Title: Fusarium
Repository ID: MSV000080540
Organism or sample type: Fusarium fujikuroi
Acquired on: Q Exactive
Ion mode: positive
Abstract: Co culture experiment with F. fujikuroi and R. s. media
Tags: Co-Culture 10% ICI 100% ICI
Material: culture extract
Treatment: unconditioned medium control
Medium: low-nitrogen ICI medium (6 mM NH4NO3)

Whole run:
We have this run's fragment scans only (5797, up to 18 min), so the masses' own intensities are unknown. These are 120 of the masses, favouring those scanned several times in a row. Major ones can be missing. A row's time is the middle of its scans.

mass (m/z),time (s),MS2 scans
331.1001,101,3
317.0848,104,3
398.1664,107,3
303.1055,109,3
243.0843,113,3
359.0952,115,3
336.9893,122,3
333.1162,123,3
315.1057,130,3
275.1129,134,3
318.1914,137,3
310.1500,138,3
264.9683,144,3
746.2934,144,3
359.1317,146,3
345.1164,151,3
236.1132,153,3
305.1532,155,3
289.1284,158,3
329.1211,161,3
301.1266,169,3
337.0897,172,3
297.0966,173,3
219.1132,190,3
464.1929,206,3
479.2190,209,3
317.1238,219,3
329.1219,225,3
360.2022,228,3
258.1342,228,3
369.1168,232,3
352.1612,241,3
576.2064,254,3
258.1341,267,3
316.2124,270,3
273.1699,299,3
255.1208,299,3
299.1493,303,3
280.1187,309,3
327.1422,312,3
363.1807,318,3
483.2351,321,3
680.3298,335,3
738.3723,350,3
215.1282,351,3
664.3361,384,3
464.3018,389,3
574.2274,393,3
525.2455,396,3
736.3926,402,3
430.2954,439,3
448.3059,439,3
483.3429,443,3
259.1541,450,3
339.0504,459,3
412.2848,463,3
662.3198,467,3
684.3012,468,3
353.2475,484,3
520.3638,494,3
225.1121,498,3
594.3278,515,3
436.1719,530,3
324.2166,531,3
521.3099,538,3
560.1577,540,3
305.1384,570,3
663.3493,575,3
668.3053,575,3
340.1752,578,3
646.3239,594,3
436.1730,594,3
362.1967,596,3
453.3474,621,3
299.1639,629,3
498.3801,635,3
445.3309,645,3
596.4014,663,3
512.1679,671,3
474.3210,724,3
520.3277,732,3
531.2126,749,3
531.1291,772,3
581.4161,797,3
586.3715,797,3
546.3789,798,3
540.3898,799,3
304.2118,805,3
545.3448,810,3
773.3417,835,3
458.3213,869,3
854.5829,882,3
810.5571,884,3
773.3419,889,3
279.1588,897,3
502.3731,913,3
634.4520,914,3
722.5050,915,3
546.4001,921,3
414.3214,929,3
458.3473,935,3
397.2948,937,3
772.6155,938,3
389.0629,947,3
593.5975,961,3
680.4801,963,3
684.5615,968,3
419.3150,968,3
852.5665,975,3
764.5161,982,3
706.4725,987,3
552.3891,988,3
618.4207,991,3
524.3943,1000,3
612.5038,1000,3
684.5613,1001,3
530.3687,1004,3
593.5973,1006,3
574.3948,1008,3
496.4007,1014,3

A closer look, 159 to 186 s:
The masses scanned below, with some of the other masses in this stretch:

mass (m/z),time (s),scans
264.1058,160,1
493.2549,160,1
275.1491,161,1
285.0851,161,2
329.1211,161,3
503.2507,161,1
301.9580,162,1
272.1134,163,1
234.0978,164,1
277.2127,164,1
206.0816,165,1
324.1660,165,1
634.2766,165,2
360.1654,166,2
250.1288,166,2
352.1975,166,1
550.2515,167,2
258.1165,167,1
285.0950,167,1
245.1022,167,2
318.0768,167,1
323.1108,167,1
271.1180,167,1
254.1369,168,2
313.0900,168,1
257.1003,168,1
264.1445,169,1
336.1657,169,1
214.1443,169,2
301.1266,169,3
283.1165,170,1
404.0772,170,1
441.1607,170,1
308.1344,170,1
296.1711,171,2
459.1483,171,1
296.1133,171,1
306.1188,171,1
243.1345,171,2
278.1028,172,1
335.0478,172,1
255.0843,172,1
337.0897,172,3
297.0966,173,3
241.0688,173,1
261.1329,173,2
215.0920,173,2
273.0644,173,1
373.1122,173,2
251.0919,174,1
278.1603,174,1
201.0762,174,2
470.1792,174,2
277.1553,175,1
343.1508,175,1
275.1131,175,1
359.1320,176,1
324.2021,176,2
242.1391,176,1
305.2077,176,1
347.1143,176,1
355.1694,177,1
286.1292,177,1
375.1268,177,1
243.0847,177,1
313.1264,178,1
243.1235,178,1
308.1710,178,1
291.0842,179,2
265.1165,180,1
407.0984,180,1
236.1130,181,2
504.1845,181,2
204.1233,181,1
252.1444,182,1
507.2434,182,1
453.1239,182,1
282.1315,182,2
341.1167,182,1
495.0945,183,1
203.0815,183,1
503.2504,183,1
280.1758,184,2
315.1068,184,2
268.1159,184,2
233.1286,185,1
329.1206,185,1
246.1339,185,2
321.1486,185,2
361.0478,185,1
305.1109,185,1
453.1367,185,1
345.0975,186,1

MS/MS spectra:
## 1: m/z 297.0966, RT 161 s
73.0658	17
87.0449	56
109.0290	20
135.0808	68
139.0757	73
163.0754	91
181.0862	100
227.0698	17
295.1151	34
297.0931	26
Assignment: Formula candidates: C14H17O7+, score 0.84. Under C14H17O7+: peaks explained: 181.0862 C10H13O3+, 163.0754 C10H11O2+, 139.0757 C8H11O2+, 135.0808 C9H11O+, 109.0290 C6H5O2+, 87.0449 C4H7O2+, 73.0658 C4H9O+. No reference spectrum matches.

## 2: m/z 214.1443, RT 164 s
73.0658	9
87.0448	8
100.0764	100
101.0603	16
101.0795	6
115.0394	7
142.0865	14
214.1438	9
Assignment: Ion formula probably C11H20NO3+.
Peak assignments:
- m/z 73.0658 C4H9O+ (loss of C7H11NO2)
- m/z 87.0448 C4H7O2+ (loss of C7H13NO)
- m/z 100.0764 C5H10NO+ (loss of C6H10O2)
- m/z 101.0603 C5H9O2+ (loss of C6H11NO)
- m/z 115.0394 C5H7O3+ (loss of C6H13N)
- m/z 142.0865 C7H12NO2+ (loss of C4H8O)
- m/z 214.1438 C11H20NO3+ precursor

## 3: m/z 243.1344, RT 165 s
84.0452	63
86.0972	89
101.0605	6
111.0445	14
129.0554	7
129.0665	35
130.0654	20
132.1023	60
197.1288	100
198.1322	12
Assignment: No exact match. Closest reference: Pyroglutamylvaline, CC(C)C(NC(=O)C1CCC(=O)N1)C(=O)O ([M+H]+ 229.1183), shifted by +14.0157 (+CH2). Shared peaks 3, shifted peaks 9. Likely C11H18N2O4, observed as [M+H]+. Treat the relationship as a lead only.
Peak assignments:
- m/z 84.0452 C4H6NO+ (loss of C7H13NO3)
- m/z 86.0972 C5H12N+ (loss of C6H7NO4)
- m/z 129.0665 C5H9N2O2+ (loss of C6H10O2)
- m/z 132.1023 C6H14NO2+ (loss of C5H5NO2)
- m/z 197.1288 C10H17N2O2+ (loss of CH2O2)

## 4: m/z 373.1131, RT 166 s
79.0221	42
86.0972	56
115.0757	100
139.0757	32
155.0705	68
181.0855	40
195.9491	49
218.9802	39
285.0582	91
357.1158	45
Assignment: Fragments with one fitting formula: 86.0972 C5H12N+. No formula scored well. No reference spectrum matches.

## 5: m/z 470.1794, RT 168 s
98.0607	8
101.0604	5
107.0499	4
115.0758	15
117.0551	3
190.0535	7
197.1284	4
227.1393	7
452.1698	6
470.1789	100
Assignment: Ion C23H29NNaO8+, likely [M+Na]+ of C23H29NO8; structure open. This ion alone may not settle the call.
Peak assignments:
- m/z 98.0607 C5H8NO+
- m/z 101.0604 C5H9O2+
- m/z 107.0499 C7H7O+
- m/z 115.0758 C6H11O2+
- m/z 117.0551 C5H9O3+
- m/z 452.1698 C23H27NNaO7+ (loss of H2O)
- m/z 470.1789 C23H29NNaO8+ precursor

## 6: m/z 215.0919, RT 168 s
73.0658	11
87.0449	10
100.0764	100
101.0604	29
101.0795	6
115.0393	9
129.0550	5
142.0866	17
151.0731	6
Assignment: Fragments with one fitting formula: 115.0393 C5H7O3+, 101.0604 C5H9O2+, 87.0449 C4H7O2+, 73.0658 C4H9O+. No formula scored well. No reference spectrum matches.

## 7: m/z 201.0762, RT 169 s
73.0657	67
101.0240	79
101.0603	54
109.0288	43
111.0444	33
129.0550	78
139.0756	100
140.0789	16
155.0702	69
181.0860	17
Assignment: Ion formula probably C9H13O5+.
Peak assignments:
- m/z 73.0657 C4H9O+ (loss of C5H4O4)
- m/z 101.0240 C4H5O3+ (loss of C5H8O2)
- m/z 101.0603 C5H9O2+ (loss of C4H4O3)
- m/z 109.0288 C6H5O2+ (loss of C3H8O3)
- m/z 111.0444 C6H7O2+ (loss of C3H6O3)
- m/z 129.0550 C6H9O3+ (loss of C3H4O2)
- m/z 139.0756 C8H11O2+ (loss of CH2O3)
- m/z 155.0702 C8H11O3+ (loss of CH2O2)

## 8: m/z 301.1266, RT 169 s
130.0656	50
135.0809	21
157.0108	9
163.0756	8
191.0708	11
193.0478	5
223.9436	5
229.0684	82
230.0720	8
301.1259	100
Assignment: Ion formula probably C12H22NaO7+. This ion alone may not settle the call.
Peak assignments:
- m/z 135.0809 C9H11O+
- m/z 157.0108 C4H6NaO5+ (loss of C8H16O2)
- m/z 163.0756 C10H11O2+
- m/z 191.0708 C11H11O3+
- m/z 229.0684 C8H14NaO6+ (loss of C4H8O)
- m/z 301.1259 C12H22NaO7+ precursor

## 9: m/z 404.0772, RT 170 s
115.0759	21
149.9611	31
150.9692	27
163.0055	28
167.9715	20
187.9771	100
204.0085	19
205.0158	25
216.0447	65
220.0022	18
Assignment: Reads as iron adduct ion (FeC16H23NO6Na+).

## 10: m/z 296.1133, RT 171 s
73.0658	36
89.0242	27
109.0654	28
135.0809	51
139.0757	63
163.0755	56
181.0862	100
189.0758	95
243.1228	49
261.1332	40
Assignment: Ion formula probably C14H18NO6+. A better scan would help confirm this.
Peak assignments:
- m/z 73.0658 C4H9O+
- m/z 89.0242 C3H5O3+
- m/z 109.0654 C7H9O+ (loss of C7H9NO5)
- m/z 135.0809 C9H11O+ (loss of C5H7NO5)
- m/z 139.0757 C8H11O2+ (loss of C6H7NO4)
- m/z 163.0755 C10H11O2+ (loss of C4H7NO4)
- m/z 181.0862 C10H13O3+ (loss of C4H5NO3)
- m/z 189.0758 C8H13O5+ (loss of C6H5NO)

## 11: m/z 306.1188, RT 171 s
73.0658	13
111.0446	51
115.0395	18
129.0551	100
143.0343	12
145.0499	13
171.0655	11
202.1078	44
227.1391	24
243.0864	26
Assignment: Formula candidates: C12H20NO8+, score 0.88. Under C12H20NO8+: peaks explained: 243.0864 C11H15O6+, 202.1078 C9H16NO4+, 171.0655 C8H11O4+, 145.0499 C6H9O4+, 143.0343 C6H7O4+, 129.0551 C6H9O3+, 115.0395 C5H7O3+, 111.0446 C6H7O2+, 73.0658 C4H9O+. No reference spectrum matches.

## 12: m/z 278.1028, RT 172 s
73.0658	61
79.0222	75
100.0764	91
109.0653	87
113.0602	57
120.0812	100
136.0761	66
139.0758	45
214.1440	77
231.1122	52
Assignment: Ion C14H16NO5+, likely [M+H]+ of C14H15NO5; structure open.
Peak assignments:
- m/z 73.0658 C4H9O+
- m/z 100.0764 C5H10NO+ (loss of C9H6O4)
- m/z 109.0653 C7H9O+ (loss of C7H7NO4)
- m/z 113.0602 C6H9O2+ (loss of C8H7NO3)
- m/z 120.0812 C8H10N+ (loss of C6H6O5)
- m/z 136.0761 C8H10NO+ (loss of C6H6O4)
- m/z 139.0758 C8H11O2+ (loss of C6H5NO3)

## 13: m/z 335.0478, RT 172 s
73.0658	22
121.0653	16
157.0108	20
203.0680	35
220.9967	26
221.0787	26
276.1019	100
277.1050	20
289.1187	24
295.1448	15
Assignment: Fragments with one fitting formula: 73.0658 C4H9O+. No formula scored well. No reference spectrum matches.

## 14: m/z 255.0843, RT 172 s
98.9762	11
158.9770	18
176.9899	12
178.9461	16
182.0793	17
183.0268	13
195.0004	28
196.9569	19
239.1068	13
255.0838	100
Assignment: No formula scored well. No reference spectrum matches.

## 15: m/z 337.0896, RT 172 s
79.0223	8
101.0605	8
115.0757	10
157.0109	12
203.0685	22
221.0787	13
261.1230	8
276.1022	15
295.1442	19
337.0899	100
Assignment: Fragments with one fitting formula: 101.0605 C5H9O2+. No formula scored well. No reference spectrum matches.

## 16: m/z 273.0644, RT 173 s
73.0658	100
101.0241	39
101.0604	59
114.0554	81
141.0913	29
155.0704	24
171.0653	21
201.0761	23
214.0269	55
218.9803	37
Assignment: Fragments with one fitting formula: 114.0554 C5H8NO2+, 101.0604 C5H9O2+, 101.0241 C4H5O3+, 73.0658 C4H9O+. No formula scored well. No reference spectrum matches.

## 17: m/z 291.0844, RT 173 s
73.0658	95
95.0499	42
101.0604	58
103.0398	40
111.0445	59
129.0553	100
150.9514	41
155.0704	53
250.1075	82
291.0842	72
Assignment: Fragments with one fitting formula: 129.0553 C6H9O3+, 103.0398 C4H7O3+, 101.0604 C5H9O2+, 95.0499 C6H7O+, 73.0658 C4H9O+. No formula scored well. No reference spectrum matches.

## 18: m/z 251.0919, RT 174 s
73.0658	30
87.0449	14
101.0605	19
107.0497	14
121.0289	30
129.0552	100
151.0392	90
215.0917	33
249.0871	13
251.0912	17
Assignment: Formula only (level 4): ion C13H15O5+; adduct uncertain.
Peak assignments:
- m/z 73.0658 C4H9O+ (loss of C9H6O4)
- m/z 87.0449 C4H7O2+ (loss of C9H8O3)
- m/z 101.0605 C5H9O2+ (loss of C8H6O3)
- m/z 107.0497 C7H7O+ (loss of C6H8O4)
- m/z 121.0289 C7H5O2+ (loss of C6H10O3)
- m/z 129.0552 C6H9O3+ (loss of C7H6O2)
- m/z 151.0392 C8H7O3+ (loss of C5H8O2)

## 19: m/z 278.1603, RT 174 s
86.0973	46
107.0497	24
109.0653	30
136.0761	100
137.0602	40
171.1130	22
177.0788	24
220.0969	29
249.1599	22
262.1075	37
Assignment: Ion formula probably C12H24NO6+. This ion alone may not settle the call.
Peak assignments:
- m/z 86.0973 C5H12N+ (loss of C7H12O6)
- m/z 107.0497 C7H7O+
- m/z 109.0653 C7H9O+
- m/z 136.0761 C8H10NO+
- m/z 137.0602 C8H9O2+
- m/z 177.0788 C10H11NO2+•

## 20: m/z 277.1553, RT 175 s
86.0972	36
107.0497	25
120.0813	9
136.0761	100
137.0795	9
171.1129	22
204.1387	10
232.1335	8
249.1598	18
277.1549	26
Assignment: [M+H]+ of C15H20N2O3. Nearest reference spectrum Cyclo(Tyr-Leu), CC(C)CC1NC(=O)C(Cc2ccc(O)cc2)NC1=O; the fit is partial, so an isomer is as likely.
Peak assignments:
- m/z 86.0972 C5H12N+ (loss of C10H9NO3)
- m/z 107.0497 C7H7O+ (loss of C8H14N2O2)
- m/z 136.0761 C8H10NO+ (loss of C7H11NO2)
- m/z 171.1129 C8H15N2O2+ (loss of C7H6O)
- m/z 232.1335 C14H18NO2+ (loss of CH3NO)
- m/z 249.1598 C14H21N2O2+ (loss of CO)
- m/z 277.1549 C15H21N2O3+ precursor

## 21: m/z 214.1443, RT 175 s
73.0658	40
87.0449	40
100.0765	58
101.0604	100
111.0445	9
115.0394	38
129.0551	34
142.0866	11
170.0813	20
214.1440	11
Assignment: Ion formula probably C11H20NO3+.
Peak assignments:
- m/z 73.0658 C4H9O+ (loss of C7H11NO2)
- m/z 87.0449 C4H7O2+ (loss of C7H13NO)
- m/z 100.0765 C5H10NO+ (loss of C6H10O2)
- m/z 101.0604 C5H9O2+ (loss of C6H11NO)
- m/z 111.0445 C6H7O2+ (loss of C5H13NO)
- m/z 115.0394 C5H7O3+ (loss of C6H13N)
- m/z 129.0551 C6H9O3+ (loss of C5H11N)
- m/z 142.0866 C7H12NO2+ (loss of C4H8O)
- m/z 170.0813 C8H12NO3+ (loss of C3H8)
- m/z 214.1440 C11H20NO3+ precursor

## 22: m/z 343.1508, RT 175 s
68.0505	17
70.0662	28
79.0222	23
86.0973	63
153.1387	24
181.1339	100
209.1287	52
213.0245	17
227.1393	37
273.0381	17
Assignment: Ion formula probably C15H23N2O7+. The call may need more than this one scan.
Peak assignments:
- m/z 68.0505 C4H6N+
- m/z 70.0662 C4H8N+
- m/z 86.0973 C5H12N+
- m/z 153.1387 C9H17N2+ (loss of C6H6O7)
- m/z 181.1339 C10H17N2O+ (loss of C5H6O6)
- m/z 209.1287 C11H17N2O2+ (loss of C4H6O5)
- m/z 227.1393 C11H19N2O3+ (loss of C4H4O4)

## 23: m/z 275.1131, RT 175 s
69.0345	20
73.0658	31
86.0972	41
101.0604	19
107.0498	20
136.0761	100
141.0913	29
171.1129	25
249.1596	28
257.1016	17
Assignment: Fragments with one fitting formula: 107.0498 C7H7O+, 101.0604 C5H9O2+, 86.0972 C5H12N+, 73.0658 C4H9O+, 69.0345 C4H5O+. Formula candidates: C13H15N4O3+, score 0.26. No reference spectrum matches.

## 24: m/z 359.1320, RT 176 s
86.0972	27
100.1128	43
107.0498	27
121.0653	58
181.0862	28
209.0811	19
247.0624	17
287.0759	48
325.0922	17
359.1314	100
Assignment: Reads as metal adduct ion.

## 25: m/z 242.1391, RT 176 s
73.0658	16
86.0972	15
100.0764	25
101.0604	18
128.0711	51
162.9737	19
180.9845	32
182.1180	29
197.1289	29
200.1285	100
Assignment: Ion formula probably C12H20NO4+.
Possible structures for C12H19NO4 [M+H]+ (probability):
- CC(=O)OC(=O)CC(C)(C)C1=NC(C)(C)CO1: 20%
- tert-butyl 5-ethyl-2,4-dioxopiperidine-1-carboxylate, CCC1CN(C(=O)OC(C)(C)C)C(=O)CC1=O: 6%
- CC(=O)OC1CC2CC(OC(C)=O)C(C1)N2C: 4%
- other: 70%
Peak assignments:
- m/z 73.0658 C4H9O+ (loss of C8H11NO3)
- m/z 86.0972 C5H12N+ (loss of C7H8O4)
- m/z 100.0764 C5H10NO+ (loss of C7H10O3)
- m/z 101.0604 C5H9O2+ (loss of C7H11NO2)
- m/z 128.0711 C6H10NO2+ (loss of C6H10O2)
- m/z 182.1180 C10H16NO2+ (loss of C2H4O2)
- m/z 200.1285 C10H18NO3+ (loss of C2H2O)

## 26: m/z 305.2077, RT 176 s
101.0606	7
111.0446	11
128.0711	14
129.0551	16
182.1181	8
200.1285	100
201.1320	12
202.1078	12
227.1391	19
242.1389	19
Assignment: Fragments with one fitting formula: 111.0446 C6H7O2+, 101.0606 C5H9O2+. No formula scored well. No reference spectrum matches.

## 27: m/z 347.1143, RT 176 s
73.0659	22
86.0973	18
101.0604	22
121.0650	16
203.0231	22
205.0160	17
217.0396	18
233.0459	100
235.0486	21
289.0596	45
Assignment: Fragments with one fitting formula: 101.0604 C5H9O2+, 86.0973 C5H12N+, 73.0659 C4H9O+. No formula scored well. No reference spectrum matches.

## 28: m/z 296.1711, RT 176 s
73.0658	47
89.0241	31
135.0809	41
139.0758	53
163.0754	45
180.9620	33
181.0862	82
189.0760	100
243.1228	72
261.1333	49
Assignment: Ion C12H26NO7+, likely [M+NH4]+ of C12H22O7; structure open.
Peak assignments:
- m/z 73.0658 C4H9O+
- m/z 89.0241 C3H5O3+
- m/z 135.0809 C9H11O+
- m/z 139.0758 C8H11O2+
- m/z 163.0754 C10H11O2+
- m/z 181.0862 C10H13O3+
- m/z 243.1228 C12H19O5+ (loss of 2 H2O + NH3)
- m/z 261.1333 C12H21O6+ (loss of H2O + NH3)

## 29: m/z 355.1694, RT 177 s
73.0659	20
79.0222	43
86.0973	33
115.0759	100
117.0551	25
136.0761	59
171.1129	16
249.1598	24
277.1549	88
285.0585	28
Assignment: Fragments with one fitting formula: 117.0551 C5H9O3+, 86.0973 C5H12N+, 73.0659 C4H9O+. Formula candidates: C17H27N2O4S+, score 0.10. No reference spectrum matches.

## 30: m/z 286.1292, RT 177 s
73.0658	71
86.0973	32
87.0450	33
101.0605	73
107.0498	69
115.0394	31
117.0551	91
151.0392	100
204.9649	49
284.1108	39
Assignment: Ion formula probably C13H20NO6+. The call may need more than this one scan.
Possible structures for C13H19NO6 [M+H]+ (probability):
- NCc1ccccc1OC1OC(CO)C(O)C(O)C1O: 14%
- other: 86%
Peak assignments:
- m/z 73.0658 C4H9O+
- m/z 86.0973 C5H12N+
- m/z 87.0450 C4H7O2+ (loss of C9H13NO4)
- m/z 101.0605 C5H9O2+ (loss of C8H11NO4)
- m/z 107.0498 C7H7O+ (loss of C6H13NO5)
- m/z 115.0394 C5H7O3+ (loss of C8H13NO3)
- m/z 117.0551 C5H9O3+ (loss of C8H11NO3)
- m/z 151.0392 C8H7O3+ (loss of C5H13NO3)

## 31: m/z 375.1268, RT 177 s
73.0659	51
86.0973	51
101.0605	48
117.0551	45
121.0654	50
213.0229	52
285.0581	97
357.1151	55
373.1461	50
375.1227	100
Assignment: Fragments with one fitting formula: 121.0654 C8H9O+, 117.0551 C5H9O3+, 101.0605 C5H9O2+, 86.0973 C5H12N+, 73.0659 C4H9O+. No formula scored well. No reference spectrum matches.

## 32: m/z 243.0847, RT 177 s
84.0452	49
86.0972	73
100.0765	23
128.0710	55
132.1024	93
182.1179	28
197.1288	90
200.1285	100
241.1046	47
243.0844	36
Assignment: Fragments with one fitting formula: 100.0765 C5H10NO+, 84.0452 C4H6NO+. No formula scored well. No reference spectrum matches.

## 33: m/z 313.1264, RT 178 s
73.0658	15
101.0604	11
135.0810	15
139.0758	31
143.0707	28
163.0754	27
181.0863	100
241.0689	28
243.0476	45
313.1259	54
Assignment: Losses from the precursor: C5H8O4 to 181.0863. Fragments with one fitting formula: 101.0604 C5H9O2+, 73.0658 C4H9O+. No formula scored well. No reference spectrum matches.

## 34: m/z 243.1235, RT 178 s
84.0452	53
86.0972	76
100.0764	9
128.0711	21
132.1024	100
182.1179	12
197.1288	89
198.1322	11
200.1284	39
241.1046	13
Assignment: Fragments with one fitting formula: 100.0764 C5H10NO+, 86.0972 C5H12N+, 84.0452 C4H6NO+. No formula scored well. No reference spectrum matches.

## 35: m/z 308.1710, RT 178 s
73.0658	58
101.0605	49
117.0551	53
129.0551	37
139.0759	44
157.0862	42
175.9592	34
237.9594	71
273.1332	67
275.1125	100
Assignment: Ion formula probably C13H26NO7+. A better scan would help confirm this.
Peak assignments:
- m/z 73.0658 C4H9O+
- m/z 101.0605 C5H9O2+
- m/z 117.0551 C5H9O3+ (loss of C8H17NO4)
- m/z 129.0551 C6H9O3+ (loss of C7H17NO4)
- m/z 139.0759 C8H11O2+
- m/z 157.0862 C8H13O3+ (loss of C5H13NO4)
- m/z 273.1332 C13H21O6+ (loss of H2O + NH3)

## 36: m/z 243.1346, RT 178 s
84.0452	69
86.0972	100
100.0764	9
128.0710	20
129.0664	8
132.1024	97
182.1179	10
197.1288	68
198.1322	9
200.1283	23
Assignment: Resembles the [M+H]+ spectrum of Pyroglutamylvaline (CC(C)C(NC(=O)C1CCC(=O)N1)C(=O)O, m/z 229.1183); the precursor differs by +CH2. (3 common, 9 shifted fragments) So [M+H]+ of C11H18N2O4. Treat the relationship as a lead only.
Peak assignments:
- m/z 84.0452 C4H6NO+ (loss of C7H13NO3)
- m/z 86.0972 C5H12N+ (loss of C6H7NO4)
- m/z 100.0764 C5H10NO+ (loss of C6H9NO3)
- m/z 129.0664 C5H9N2O2+ (loss of C6H10O2)
- m/z 132.1024 C6H14NO2+ (loss of C5H5NO2)
- m/z 197.1288 C10H17N2O2+ (loss of CH2O2)

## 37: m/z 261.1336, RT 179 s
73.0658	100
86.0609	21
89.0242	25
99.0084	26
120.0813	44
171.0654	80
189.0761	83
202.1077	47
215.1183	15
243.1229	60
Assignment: Losses from the precursor: H2O to 243.1229. Fragments with one fitting formula: 120.0813 C8H10N+, 99.0084 C4H3O3+, 89.0242 C3H5O3+, 86.0609 C4H8NO+, 73.0658 C4H9O+. No formula scored well. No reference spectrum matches.

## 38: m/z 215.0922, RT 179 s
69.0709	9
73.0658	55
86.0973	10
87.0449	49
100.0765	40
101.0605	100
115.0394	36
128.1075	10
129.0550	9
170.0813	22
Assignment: Fragments with one fitting formula: 115.0394 C5H7O3+, 101.0605 C5H9O2+, 87.0449 C4H7O2+, 73.0658 C4H9O+, 69.0709 C5H9+. No formula scored well. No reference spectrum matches.

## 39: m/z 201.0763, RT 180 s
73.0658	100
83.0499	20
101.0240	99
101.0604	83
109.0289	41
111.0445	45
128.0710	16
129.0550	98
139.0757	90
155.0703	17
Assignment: Ion formula probably C9H13O5+.
Peak assignments:
- m/z 73.0658 C4H9O+ (loss of C5H4O4)
- m/z 83.0499 C5H7O+ (loss of C4H6O4)
- m/z 101.0240 C4H5O3+ (loss of C5H8O2)
- m/z 101.0604 C5H9O2+ (loss of C4H4O3)
- m/z 109.0289 C6H5O2+ (loss of C3H8O3)
- m/z 111.0445 C6H7O2+ (loss of C3H6O3)
- m/z 129.0550 C6H9O3+ (loss of C3H4O2)
- m/z 139.0757 C8H11O2+ (loss of CH2O3)
- m/z 155.0703 C8H11O3+ (loss of CH2O2)

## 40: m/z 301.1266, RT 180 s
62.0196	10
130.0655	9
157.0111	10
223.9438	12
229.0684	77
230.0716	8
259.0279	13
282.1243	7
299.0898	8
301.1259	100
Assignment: Comes out with scan 28, and the two masses fit one molecule, C12H22O7, as [M+NH4]+ there and [M+Na]+ here. Going by this scan only: Fragments with one fitting formula: 130.0655 C9H8N+. No formula scored well. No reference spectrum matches.

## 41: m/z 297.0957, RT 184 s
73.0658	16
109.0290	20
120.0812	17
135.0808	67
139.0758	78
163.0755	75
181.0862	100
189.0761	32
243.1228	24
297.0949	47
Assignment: Fragments with one fitting formula: 120.0812 C8H10N+, 109.0290 C6H5O2+, 73.0658 C4H9O+. No formula scored well. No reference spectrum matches.

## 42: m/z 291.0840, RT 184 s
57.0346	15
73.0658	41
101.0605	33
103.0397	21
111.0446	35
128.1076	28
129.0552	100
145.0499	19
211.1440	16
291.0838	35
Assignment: Fragments with one fitting formula: 128.1076 C7H14NO+, 111.0446 C6H7O2+, 103.0397 C4H7O3+, 101.0605 C5H9O2+, 73.0658 C4H9O+, 57.0346 C3H5O+. No formula scored well. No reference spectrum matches.

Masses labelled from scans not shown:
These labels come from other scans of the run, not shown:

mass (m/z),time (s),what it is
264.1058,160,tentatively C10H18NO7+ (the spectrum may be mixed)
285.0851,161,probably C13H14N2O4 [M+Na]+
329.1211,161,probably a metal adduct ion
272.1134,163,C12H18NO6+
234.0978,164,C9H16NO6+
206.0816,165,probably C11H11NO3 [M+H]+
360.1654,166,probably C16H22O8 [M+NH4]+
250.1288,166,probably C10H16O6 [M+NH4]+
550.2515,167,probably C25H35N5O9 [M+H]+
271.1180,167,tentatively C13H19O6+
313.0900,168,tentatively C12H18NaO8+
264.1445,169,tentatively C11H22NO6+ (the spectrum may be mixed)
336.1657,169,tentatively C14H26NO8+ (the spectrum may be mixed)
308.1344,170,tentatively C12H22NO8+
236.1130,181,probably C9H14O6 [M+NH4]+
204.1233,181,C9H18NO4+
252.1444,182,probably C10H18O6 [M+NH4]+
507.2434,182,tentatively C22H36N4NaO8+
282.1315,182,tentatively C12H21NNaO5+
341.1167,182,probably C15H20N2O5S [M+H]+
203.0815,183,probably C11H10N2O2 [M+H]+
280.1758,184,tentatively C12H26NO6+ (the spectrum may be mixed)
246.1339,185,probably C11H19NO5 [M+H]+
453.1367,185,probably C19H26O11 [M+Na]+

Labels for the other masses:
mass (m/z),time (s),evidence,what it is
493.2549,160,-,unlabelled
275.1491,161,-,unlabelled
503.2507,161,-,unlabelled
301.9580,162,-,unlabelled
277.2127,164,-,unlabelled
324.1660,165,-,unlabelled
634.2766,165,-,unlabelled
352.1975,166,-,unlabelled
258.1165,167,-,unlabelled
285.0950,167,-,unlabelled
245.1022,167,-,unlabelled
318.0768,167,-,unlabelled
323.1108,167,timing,probably [M+2Na-H]+ of the molecule that gives 296.1711 (C12H22O7)
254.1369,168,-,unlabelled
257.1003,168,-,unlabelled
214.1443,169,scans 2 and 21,tentatively C11H20NO3+
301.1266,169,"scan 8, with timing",probably [M+Na]+ of the molecule that gives 296.1711 (C12H22O7)
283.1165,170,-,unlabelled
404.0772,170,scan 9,probably an iron adduct ion
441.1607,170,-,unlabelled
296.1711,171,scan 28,probably C12H22O7 [M+NH4]+
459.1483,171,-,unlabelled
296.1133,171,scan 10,tentatively C14H18NO6+
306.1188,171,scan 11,unlabelled
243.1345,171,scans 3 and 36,probably C11H18N2O4 [M+H]+
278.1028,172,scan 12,probably C14H15NO5 [M+H]+
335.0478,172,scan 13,unlabelled
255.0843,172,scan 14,unlabelled
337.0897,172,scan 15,unlabelled
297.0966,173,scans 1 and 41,unlabelled
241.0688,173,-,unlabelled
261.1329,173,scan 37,unlabelled
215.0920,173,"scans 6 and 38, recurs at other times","unlabelled (perhaps background, or a peak's tail)"
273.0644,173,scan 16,unlabelled
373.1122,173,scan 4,unlabelled
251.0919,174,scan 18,C13H15O5+
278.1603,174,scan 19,tentatively C12H24NO6+
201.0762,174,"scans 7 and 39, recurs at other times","tentatively C9H13O5+ (perhaps background, or a peak's tail)"
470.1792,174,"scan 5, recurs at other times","probably C23H29NO8 [M+Na]+ (perhaps background, or a peak's tail)"
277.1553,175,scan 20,"tentatively Cyclo(Tyr-Leu) or an isomer, C15H20N2O3 [M+H]+"
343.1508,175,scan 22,tentatively C15H23N2O7+
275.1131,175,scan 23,unlabelled
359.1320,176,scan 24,probably a metal adduct ion
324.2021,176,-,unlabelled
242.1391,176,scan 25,tentatively C12H20NO4+
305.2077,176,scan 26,unlabelled
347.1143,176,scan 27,unlabelled
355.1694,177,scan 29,unlabelled
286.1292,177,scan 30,tentatively C13H20NO6+
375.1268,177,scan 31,unlabelled
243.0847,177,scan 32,unlabelled
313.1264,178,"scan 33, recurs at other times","unlabelled (perhaps background, or a peak's tail)"
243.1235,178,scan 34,unlabelled
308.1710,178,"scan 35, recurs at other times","tentatively C13H26NO7+ (perhaps background, or a peak's tail)"
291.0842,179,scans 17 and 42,unlabelled
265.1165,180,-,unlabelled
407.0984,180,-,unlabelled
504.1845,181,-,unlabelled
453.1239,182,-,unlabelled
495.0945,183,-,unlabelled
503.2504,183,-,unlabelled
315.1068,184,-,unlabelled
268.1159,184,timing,probably [M+Na]+ of the molecule that gives 246.1339 (C11H19NO5)
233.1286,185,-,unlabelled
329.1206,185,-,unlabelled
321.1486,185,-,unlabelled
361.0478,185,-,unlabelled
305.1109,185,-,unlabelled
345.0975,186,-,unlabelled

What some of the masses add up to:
- At 171 s, 3 masses probably come from one molecule, C12H22O7: 296.1711 [M+NH4]+, 301.1266 [M+Na]+ and 323.1108 [M+2Na-H]+.
- At 185 s, 2 masses probably come from one molecule, C11H19NO5: 246.1339 [M+H]+ and 268.1159 [M+Na]+.